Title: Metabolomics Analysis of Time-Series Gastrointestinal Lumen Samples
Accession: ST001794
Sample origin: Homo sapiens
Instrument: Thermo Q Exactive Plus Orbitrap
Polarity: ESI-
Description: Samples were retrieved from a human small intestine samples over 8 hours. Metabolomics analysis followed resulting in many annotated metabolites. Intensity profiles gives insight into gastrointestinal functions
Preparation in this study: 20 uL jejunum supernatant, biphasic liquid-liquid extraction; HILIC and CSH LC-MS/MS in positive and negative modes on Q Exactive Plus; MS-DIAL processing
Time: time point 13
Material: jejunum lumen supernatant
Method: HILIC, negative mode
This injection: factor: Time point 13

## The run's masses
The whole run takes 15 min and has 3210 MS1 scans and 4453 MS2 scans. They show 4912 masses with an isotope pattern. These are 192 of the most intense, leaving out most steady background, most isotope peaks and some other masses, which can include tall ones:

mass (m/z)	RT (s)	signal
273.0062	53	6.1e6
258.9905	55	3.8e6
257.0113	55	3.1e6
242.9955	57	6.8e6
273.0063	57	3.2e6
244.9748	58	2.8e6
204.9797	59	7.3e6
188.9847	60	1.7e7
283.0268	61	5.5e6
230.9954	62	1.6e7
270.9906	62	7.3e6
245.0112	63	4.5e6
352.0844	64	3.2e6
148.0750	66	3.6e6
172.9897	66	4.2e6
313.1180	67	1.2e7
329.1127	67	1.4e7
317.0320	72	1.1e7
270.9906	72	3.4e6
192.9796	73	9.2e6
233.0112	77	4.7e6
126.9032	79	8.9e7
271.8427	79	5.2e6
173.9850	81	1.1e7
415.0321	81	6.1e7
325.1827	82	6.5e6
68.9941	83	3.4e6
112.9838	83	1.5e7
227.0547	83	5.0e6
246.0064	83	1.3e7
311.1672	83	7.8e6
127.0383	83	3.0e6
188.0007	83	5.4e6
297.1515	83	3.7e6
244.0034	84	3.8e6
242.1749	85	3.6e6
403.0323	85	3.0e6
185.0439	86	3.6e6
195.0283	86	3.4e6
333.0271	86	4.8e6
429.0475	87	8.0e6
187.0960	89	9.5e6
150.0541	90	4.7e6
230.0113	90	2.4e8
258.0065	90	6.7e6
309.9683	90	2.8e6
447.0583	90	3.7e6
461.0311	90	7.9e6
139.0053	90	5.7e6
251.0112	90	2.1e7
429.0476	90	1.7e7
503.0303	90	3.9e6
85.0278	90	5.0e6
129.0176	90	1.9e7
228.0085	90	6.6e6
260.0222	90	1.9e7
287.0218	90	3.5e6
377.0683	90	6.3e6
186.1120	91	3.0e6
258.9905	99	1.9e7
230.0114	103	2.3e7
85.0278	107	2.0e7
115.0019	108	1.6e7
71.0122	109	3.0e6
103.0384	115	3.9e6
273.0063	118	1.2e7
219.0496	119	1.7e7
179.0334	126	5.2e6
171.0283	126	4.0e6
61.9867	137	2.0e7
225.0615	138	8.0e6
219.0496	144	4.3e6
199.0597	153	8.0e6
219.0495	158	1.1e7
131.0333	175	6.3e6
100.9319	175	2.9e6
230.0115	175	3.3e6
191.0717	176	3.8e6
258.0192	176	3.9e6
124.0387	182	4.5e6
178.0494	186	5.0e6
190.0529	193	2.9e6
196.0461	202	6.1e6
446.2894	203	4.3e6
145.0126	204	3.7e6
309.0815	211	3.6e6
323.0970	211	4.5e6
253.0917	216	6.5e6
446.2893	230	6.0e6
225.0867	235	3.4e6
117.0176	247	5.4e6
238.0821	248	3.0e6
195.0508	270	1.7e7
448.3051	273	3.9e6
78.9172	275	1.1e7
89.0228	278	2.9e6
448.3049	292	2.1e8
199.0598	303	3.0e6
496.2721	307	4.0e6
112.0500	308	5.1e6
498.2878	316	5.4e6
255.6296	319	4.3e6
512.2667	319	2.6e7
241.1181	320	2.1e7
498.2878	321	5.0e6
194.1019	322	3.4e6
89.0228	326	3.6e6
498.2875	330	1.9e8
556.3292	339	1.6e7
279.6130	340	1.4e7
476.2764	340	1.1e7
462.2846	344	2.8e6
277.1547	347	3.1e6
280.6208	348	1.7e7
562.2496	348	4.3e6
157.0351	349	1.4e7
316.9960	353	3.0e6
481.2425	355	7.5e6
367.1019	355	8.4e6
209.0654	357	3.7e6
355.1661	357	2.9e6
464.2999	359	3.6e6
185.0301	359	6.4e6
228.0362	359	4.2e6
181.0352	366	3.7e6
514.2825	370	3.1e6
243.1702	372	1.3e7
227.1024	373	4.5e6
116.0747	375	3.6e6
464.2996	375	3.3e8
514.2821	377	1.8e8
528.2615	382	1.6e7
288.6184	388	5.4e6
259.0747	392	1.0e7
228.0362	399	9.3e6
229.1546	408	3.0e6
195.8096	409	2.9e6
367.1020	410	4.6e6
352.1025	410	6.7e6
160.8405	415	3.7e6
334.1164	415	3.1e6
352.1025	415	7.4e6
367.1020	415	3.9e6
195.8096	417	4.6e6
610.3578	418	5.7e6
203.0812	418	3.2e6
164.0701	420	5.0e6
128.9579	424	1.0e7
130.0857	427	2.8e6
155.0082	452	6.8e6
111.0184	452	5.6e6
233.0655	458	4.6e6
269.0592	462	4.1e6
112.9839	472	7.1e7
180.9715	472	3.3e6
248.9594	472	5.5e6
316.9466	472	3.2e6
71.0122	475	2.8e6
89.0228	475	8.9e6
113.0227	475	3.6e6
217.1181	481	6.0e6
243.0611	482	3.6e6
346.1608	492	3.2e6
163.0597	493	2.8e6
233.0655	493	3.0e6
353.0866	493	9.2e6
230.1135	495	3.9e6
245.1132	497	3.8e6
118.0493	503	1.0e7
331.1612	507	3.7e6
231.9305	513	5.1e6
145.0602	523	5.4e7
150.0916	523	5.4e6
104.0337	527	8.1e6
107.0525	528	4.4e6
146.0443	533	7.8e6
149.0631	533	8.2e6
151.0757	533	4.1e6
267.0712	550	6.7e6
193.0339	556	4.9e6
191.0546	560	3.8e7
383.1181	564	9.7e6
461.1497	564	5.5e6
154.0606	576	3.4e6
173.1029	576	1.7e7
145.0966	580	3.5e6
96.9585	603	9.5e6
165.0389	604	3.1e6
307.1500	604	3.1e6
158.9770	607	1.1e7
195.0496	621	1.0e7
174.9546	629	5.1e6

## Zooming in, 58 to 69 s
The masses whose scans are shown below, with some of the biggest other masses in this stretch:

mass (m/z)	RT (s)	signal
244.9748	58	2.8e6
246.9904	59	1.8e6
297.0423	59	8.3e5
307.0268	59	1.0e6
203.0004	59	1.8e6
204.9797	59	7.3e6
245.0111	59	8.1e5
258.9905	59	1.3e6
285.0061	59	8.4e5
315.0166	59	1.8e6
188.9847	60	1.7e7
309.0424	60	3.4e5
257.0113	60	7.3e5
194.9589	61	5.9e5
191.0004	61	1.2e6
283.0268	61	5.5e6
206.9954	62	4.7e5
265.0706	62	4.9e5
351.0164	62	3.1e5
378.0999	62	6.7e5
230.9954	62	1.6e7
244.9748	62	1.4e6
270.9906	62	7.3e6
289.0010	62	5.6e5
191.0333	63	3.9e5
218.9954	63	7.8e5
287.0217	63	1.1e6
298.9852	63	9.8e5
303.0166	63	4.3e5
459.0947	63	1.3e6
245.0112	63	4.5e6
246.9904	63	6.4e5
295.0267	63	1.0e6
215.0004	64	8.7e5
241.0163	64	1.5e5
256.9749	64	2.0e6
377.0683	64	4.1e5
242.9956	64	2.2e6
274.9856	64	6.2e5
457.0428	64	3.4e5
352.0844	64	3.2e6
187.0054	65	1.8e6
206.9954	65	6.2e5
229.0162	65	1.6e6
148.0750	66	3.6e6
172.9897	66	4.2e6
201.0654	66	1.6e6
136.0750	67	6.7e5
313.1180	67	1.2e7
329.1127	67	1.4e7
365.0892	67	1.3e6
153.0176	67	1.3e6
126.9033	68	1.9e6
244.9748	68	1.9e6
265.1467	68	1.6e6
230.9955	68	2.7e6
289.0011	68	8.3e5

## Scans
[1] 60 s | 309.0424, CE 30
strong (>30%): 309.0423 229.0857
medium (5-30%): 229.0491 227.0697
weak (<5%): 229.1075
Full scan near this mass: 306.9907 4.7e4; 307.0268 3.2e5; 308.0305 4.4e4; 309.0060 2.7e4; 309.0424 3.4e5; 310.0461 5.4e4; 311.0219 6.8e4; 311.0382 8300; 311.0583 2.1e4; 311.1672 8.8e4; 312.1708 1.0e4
Likely formula C14H14O6S ([M-H]-, ion C14H13O6S-).
Peaks:
- 227.0697 C14H11O3-
- 229.0491 C13H9O4-
- 229.0857 C14H13O3-
- 309.0423 C14H13O6S- precursor

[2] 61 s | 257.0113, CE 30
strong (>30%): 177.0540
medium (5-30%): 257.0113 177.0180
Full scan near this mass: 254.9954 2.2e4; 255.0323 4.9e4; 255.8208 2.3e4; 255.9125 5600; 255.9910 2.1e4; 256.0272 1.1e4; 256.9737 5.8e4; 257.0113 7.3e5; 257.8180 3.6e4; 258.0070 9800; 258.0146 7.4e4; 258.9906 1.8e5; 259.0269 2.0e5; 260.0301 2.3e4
Likely formula C10H10O6S ([M-H]-, ion C10H9O6S-).
Peaks:
- 177.0180 C9H5O4-
- 177.0540 C10H9O3-
- 257.0113 C10H9O6S- precursor

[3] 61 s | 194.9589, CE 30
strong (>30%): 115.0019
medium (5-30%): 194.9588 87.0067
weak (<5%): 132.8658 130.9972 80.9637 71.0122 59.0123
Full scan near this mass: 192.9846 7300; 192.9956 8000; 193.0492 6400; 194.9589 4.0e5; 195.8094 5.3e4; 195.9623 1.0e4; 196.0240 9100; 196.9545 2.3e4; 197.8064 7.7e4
Tentative composition C4H3O7S-.
Peaks:
- 59.0123 C2H3O2-
- 87.0067 C3H3O3-
- 115.0019 C4H3O4-
- 194.9588 C4H3O7S- precursor

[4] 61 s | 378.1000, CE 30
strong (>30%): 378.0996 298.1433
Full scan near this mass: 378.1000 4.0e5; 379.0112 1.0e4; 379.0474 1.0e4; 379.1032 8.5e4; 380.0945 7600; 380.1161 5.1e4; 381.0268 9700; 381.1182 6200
Likely formula C18H21NO6S ([M-H]-, ion C18H20NO6S-). A better scan would help confirm this.
Peaks:
- 298.1433 C18H20NO3-
- 378.0996 C18H20NO6S- precursor

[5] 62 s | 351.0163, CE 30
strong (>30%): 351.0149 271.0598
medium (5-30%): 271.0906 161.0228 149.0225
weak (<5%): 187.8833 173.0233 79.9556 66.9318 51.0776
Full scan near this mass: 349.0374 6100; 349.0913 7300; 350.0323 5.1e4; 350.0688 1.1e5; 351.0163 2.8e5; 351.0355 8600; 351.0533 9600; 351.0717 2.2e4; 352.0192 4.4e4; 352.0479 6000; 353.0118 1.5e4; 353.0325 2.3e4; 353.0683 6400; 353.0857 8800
Likely formula C15H12O8S ([M-H]-, ion C15H11O8S-).
Peaks:
- 149.0225 C8H5O3-
- 161.0228 C9H5O3-
- 271.0598 C15H11O5-
- 351.0149 C15H11O8S- precursor

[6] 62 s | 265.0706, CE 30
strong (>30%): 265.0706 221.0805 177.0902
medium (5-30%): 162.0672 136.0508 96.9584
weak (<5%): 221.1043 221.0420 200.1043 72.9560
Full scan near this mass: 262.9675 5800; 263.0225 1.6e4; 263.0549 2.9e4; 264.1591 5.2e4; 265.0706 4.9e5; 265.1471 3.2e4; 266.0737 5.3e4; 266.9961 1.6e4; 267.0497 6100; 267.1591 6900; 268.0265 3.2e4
Likely formula C13H14O6 ([M-H]-, ion C13H13O6-).
Ranked candidates for C13H14O6 [M-H]-:
- Dihydrocitrinone, Cc1c(O)c(C(=O)O)c(O)c2c1C(C)C(C)OC2=O 0.27
- other 0.73
Peaks:
- 177.0902 C11H13O2-
- 221.0805 C12H13O4-
- 265.0706 C13H13O6- precursor

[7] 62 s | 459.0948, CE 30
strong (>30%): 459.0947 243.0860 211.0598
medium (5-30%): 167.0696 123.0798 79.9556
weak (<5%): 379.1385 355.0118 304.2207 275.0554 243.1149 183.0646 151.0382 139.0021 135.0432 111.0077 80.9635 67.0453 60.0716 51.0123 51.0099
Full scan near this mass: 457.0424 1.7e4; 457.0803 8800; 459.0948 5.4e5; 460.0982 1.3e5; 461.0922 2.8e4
Likely formula C19H24O11S ([M-H]-, ion C19H23O11S-).
Peaks:
- 80.9635 HO3S-
- 123.0798 C8H11O-
- 167.0696 C9H11O3-
- 211.0598 C10H11O5-
- 379.1385 C19H23O8-
- 459.0947 C19H23O11S- precursor

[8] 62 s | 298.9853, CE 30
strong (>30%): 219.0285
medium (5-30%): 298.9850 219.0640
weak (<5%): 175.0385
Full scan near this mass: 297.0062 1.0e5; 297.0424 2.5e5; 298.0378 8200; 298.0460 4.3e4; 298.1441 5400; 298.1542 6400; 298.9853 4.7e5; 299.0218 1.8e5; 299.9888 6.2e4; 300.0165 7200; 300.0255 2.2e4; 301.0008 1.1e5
Likely formula C11H8O8S ([M-H]-, ion C11H7O8S-).
Peaks:
- 219.0285 C11H7O5-
- 298.9850 C11H7O8S- precursor

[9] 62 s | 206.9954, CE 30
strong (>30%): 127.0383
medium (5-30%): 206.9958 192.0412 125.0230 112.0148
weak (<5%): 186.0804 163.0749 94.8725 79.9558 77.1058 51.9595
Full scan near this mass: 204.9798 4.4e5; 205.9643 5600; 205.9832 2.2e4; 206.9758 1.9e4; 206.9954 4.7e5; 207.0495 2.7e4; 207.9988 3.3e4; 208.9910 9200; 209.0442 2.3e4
Tentative composition C6H7O6S-. This ion alone may not settle the call.
Peaks:
- 125.0230 C6H5O3-
- 127.0383 C6H7O3-
- 206.9958 C6H7O6S- precursor

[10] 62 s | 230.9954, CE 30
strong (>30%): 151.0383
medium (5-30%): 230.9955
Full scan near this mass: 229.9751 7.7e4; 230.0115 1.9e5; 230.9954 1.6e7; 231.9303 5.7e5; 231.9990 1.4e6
Likely formula C8H8O6S ([M-H]-, ion C8H7O6S-). A better scan would help confirm this.
Ranked candidates for C8H8O6S [M-H]-:
- [(E)-2-(3,4-dihydroxyphenyl)ethenyl] hydrogen sulfate, O=S(=O)(O)OC=Cc1ccc(O)c(O)c1 0.10
- 2-(2,3-dihydroxyphenyl)ethenyl hydrogen sulfate, O=S(=O)(O)OC=Cc1cccc(O)c1O 0.06
- 2,4-Dihydroxyacetophenone 5-sulfate, CC(=O)c1ccc(O)cc1OS(=O)(=O)O 0.04
- other 0.80
Peaks:
- 151.0383 C8H7O3-
- 230.9955 C8H7O6S- precursor

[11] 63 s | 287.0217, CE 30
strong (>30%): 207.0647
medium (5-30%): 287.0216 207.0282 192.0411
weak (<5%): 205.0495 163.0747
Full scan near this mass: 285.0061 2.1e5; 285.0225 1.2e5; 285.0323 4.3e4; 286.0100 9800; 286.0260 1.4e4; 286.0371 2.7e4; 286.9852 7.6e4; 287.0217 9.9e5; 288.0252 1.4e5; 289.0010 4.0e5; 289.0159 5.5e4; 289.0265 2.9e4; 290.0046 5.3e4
Likely formula C11H12O7S ([M-H]-, ion C11H11O7S-).
Peaks:
- 207.0282 C10H7O5-
- 207.0647 C11H11O4-
- 287.0216 C11H11O7S- precursor

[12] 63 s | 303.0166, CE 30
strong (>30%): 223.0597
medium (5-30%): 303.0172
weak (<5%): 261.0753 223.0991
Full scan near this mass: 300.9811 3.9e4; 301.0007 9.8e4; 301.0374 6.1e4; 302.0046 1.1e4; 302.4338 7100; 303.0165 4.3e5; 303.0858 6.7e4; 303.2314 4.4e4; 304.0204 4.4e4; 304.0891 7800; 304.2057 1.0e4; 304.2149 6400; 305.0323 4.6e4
Tentative composition C11H11O8S-.
Peaks:
- 223.0597 C11H11O5-
- 303.0172 C11H11O8S- precursor

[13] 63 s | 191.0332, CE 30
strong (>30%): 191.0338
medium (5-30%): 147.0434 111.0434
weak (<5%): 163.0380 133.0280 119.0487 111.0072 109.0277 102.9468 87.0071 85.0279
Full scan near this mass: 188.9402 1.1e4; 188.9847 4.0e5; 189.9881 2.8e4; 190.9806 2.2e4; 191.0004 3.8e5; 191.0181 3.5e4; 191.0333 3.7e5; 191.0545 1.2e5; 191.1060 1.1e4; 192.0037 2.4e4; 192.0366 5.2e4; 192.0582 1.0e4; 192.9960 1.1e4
Tentative composition C10H7O4-. The spectrum may be mixed.

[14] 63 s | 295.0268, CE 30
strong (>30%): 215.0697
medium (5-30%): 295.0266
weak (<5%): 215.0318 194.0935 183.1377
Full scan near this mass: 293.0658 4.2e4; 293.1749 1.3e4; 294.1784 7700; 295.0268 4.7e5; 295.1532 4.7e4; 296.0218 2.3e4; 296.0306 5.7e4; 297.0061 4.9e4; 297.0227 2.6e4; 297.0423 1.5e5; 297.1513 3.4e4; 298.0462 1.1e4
Likely formula C13H12O6S ([M-H]-, ion C13H11O6S-).
Peaks:
- 215.0697 C13H11O3-
- 295.0266 C13H11O6S- precursor

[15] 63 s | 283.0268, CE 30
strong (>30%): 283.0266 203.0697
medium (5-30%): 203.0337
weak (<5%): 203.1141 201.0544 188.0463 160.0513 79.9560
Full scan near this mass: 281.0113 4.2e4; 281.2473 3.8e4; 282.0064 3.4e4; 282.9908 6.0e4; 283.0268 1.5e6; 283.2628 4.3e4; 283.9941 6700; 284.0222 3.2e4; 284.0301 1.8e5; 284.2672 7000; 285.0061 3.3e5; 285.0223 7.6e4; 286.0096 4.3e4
Likely formula C12H12O6S ([M-H]-, ion C12H11O6S-).
Peaks:
- 203.0337 C11H7O4-
- 203.0697 C12H11O3-
- 283.0266 C12H11O6S- precursor

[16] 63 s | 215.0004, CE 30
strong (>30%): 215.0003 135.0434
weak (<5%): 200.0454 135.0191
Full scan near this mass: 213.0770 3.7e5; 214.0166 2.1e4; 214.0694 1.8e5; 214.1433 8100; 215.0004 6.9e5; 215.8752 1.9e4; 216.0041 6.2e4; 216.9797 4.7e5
Tentative composition C8H7O5S-.
Ranked candidates for C8H8O5S [M-H]-:
- 4-acetylphenyl hydrogen sulfate, CC(=O)c1ccc(OS(=O)(=O)O)cc1 0.12
- 3-acetylphenol sulfate, CC(=O)c1cccc(OS(=O)(=O)O)c1 0.03
- other 0.85
Peaks:
- 135.0434 C8H7O2-
- 215.0003 C8H7O5S- precursor

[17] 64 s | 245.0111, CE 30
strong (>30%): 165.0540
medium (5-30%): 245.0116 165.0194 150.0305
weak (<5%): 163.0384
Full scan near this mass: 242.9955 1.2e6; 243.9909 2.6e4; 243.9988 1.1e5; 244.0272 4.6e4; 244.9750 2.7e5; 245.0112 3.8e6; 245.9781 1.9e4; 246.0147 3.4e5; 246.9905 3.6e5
Likely formula C9H10O6S ([M-H]-, ion C9H9O6S-).
Ranked candidates for C9H10O6S [M-H]-:
- Paeonol sulfate, COc1ccc(C(C)=O)c(OS(=O)(=O)O)c1 0.12
- other 0.88
Peaks:
- 165.0540 C9H9O3-
- 245.0116 C9H9O6S- precursor

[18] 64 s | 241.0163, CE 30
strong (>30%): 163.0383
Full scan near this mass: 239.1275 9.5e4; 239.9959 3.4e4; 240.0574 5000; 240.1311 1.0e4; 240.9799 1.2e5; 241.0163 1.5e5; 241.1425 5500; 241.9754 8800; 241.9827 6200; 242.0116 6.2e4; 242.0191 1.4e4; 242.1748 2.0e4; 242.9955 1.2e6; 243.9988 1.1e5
Composition C10H9O5S-; not identified further. This ion alone may not settle the call.
Peaks:
- 163.0383 C9H7O3-

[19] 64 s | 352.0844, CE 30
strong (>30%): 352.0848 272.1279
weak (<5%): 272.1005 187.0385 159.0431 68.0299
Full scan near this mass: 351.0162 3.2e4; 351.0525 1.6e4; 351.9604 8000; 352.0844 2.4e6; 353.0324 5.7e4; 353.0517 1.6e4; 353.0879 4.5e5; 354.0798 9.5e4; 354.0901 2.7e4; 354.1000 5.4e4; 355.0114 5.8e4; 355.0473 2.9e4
Likely formula C16H19NO6S ([M-H]-, ion C16H18NO6S-). A better scan would help confirm this.
Peaks:
- 272.1279 C16H18NO3-
- 352.0848 C16H18NO6S- precursor

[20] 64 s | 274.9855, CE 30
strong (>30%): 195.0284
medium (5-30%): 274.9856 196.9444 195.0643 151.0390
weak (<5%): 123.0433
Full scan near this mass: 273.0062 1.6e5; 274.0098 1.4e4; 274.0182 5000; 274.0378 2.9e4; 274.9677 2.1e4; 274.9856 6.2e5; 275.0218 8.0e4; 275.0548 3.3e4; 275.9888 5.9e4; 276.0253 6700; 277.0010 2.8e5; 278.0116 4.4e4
Likely formula C9H8O8S ([M-H]-, ion C9H7O8S-).
Ranked candidates for C9H8O8S [M-H]-:
- 3-[4-hydroxy-3-(sulfooxy)phenyl]-2-oxopropanoic acid, O=C(O)C(=O)Cc1ccc(O)c(OS(=O)(=O)O)c1 0.13
- 3-(4,5-dihydroxy-2-sulfooxyphenyl)prop-2-enoic acid, O=C(O)C=Cc1cc(O)c(O)cc1OS(=O)(=O)O 0.03
- other 0.84
Peaks:
- 151.0390 C8H7O3-
- 195.0284 C9H7O5-
- 274.9856 C9H7O8S- precursor

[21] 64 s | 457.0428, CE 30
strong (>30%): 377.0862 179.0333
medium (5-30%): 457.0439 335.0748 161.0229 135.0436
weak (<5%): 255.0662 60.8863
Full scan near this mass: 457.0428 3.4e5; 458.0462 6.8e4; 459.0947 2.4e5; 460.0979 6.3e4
Likely formula C18H18O12S ([M-H]-, ion C18H17O12S-).
Peaks:
- 135.0436 C8H7O2-
- 161.0229 C9H5O3-
- 179.0333 C9H7O4-
- 335.0748 C16H15O8-
- 377.0862 C18H17O9-
- 457.0439 C18H17O12S- precursor

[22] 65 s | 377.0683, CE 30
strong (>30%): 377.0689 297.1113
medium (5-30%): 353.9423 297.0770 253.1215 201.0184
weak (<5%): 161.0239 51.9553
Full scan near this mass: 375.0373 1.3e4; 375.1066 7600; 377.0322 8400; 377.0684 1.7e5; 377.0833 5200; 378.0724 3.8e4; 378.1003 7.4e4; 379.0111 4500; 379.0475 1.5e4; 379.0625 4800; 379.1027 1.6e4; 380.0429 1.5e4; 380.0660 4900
Likely formula C18H18O7S ([M-H]-, ion C18H17O7S-).
Peaks:
- 161.0239 C9H5O3-
- 253.1215 C17H17O2-
- 297.1113 C18H17O4-
- 377.0689 C18H17O7S- precursor

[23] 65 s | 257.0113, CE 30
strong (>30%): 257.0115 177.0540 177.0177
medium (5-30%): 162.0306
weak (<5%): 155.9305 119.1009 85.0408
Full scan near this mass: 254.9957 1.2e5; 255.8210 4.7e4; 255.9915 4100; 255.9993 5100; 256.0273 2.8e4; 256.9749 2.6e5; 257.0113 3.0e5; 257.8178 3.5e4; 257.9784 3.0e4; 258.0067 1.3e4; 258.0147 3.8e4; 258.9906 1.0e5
Likely formula C10H10O6S ([M-H]-, ion C10H9O6S-).
Peaks:
- 177.0177 C9H5O4-
- 177.0540 C10H9O3-
- 257.0115 C10H9O6S- precursor

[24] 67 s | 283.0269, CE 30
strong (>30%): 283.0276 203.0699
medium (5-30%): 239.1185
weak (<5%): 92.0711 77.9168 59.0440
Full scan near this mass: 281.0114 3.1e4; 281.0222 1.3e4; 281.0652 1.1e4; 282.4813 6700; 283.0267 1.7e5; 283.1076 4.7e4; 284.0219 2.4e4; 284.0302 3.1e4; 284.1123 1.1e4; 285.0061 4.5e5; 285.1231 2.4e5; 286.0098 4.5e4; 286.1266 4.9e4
Mass differences fit SO3 to 203.0699. Tentative formulas, best first: C12H11O6S- 0.44. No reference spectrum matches.

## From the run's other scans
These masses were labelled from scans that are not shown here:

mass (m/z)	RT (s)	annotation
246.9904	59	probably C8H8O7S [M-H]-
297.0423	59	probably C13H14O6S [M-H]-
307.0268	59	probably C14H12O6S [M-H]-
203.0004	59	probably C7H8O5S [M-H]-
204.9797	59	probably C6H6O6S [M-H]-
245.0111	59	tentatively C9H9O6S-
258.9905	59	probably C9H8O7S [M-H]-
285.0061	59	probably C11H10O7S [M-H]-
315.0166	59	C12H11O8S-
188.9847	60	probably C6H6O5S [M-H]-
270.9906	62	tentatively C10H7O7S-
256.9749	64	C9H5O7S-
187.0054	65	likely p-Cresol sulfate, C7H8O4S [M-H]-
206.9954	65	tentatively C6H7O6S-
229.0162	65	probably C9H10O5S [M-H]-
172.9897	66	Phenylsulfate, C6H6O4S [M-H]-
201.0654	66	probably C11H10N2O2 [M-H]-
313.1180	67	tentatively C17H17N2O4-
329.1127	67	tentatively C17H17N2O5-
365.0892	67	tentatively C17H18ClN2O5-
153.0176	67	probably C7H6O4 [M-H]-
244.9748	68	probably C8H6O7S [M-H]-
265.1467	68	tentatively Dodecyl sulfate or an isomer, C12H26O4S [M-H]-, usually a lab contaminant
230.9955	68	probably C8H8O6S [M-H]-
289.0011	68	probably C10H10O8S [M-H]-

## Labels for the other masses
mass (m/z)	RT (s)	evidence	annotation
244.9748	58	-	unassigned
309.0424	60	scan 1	probably C14H14O6S [M-H]-
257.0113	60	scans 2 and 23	probably C10H10O6S [M-H]-
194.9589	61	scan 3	tentatively C4H3O7S-
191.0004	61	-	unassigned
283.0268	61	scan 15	probably C12H12O6S [M-H]-
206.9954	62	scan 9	tentatively C6H7O6S-
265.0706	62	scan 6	probably C13H14O6 [M-H]-
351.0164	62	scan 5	probably C15H12O8S [M-H]-
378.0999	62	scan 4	probably C18H21NO6S [M-H]-
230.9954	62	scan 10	probably C8H8O6S [M-H]-
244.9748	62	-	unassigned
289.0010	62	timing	probably [M+HCOO]- of the molecule that gives 303.0166 (tentatively C9H8O6S)
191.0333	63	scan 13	tentatively C10H7O4- (the spectrum may be mixed)
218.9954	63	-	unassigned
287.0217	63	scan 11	probably C11H12O7S [M-H]-
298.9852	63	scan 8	probably C11H8O8S [M-H]-
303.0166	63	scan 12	tentatively C11H11O8S-, which with 242.9956 and 289.0010 fits [M+CH3COO]- of C9H8O6S
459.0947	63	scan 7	probably C19H24O11S [M-H]-
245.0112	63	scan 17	probably C9H10O6S [M-H]-
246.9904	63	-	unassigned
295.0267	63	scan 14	probably C13H12O6S [M-H]-
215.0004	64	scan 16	tentatively C8H7O5S-
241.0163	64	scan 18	probably C10H9O5S-
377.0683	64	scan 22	probably C18H18O7S [M-H]-
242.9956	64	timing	probably [M-H]- of the molecule that gives 303.0166 (tentatively C9H8O6S)
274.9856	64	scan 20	probably C9H8O8S [M-H]-
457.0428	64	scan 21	probably C18H18O12S [M-H]-
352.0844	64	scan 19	probably C16H19NO6S [M-H]-
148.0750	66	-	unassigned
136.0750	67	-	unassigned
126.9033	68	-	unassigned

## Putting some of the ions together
- At 63 s, 3 masses probably come from one molecule, C9H8O6S: 303.0166 [M+CH3COO]-, 242.9956 [M-H]- and 289.0010 [M+HCOO]-.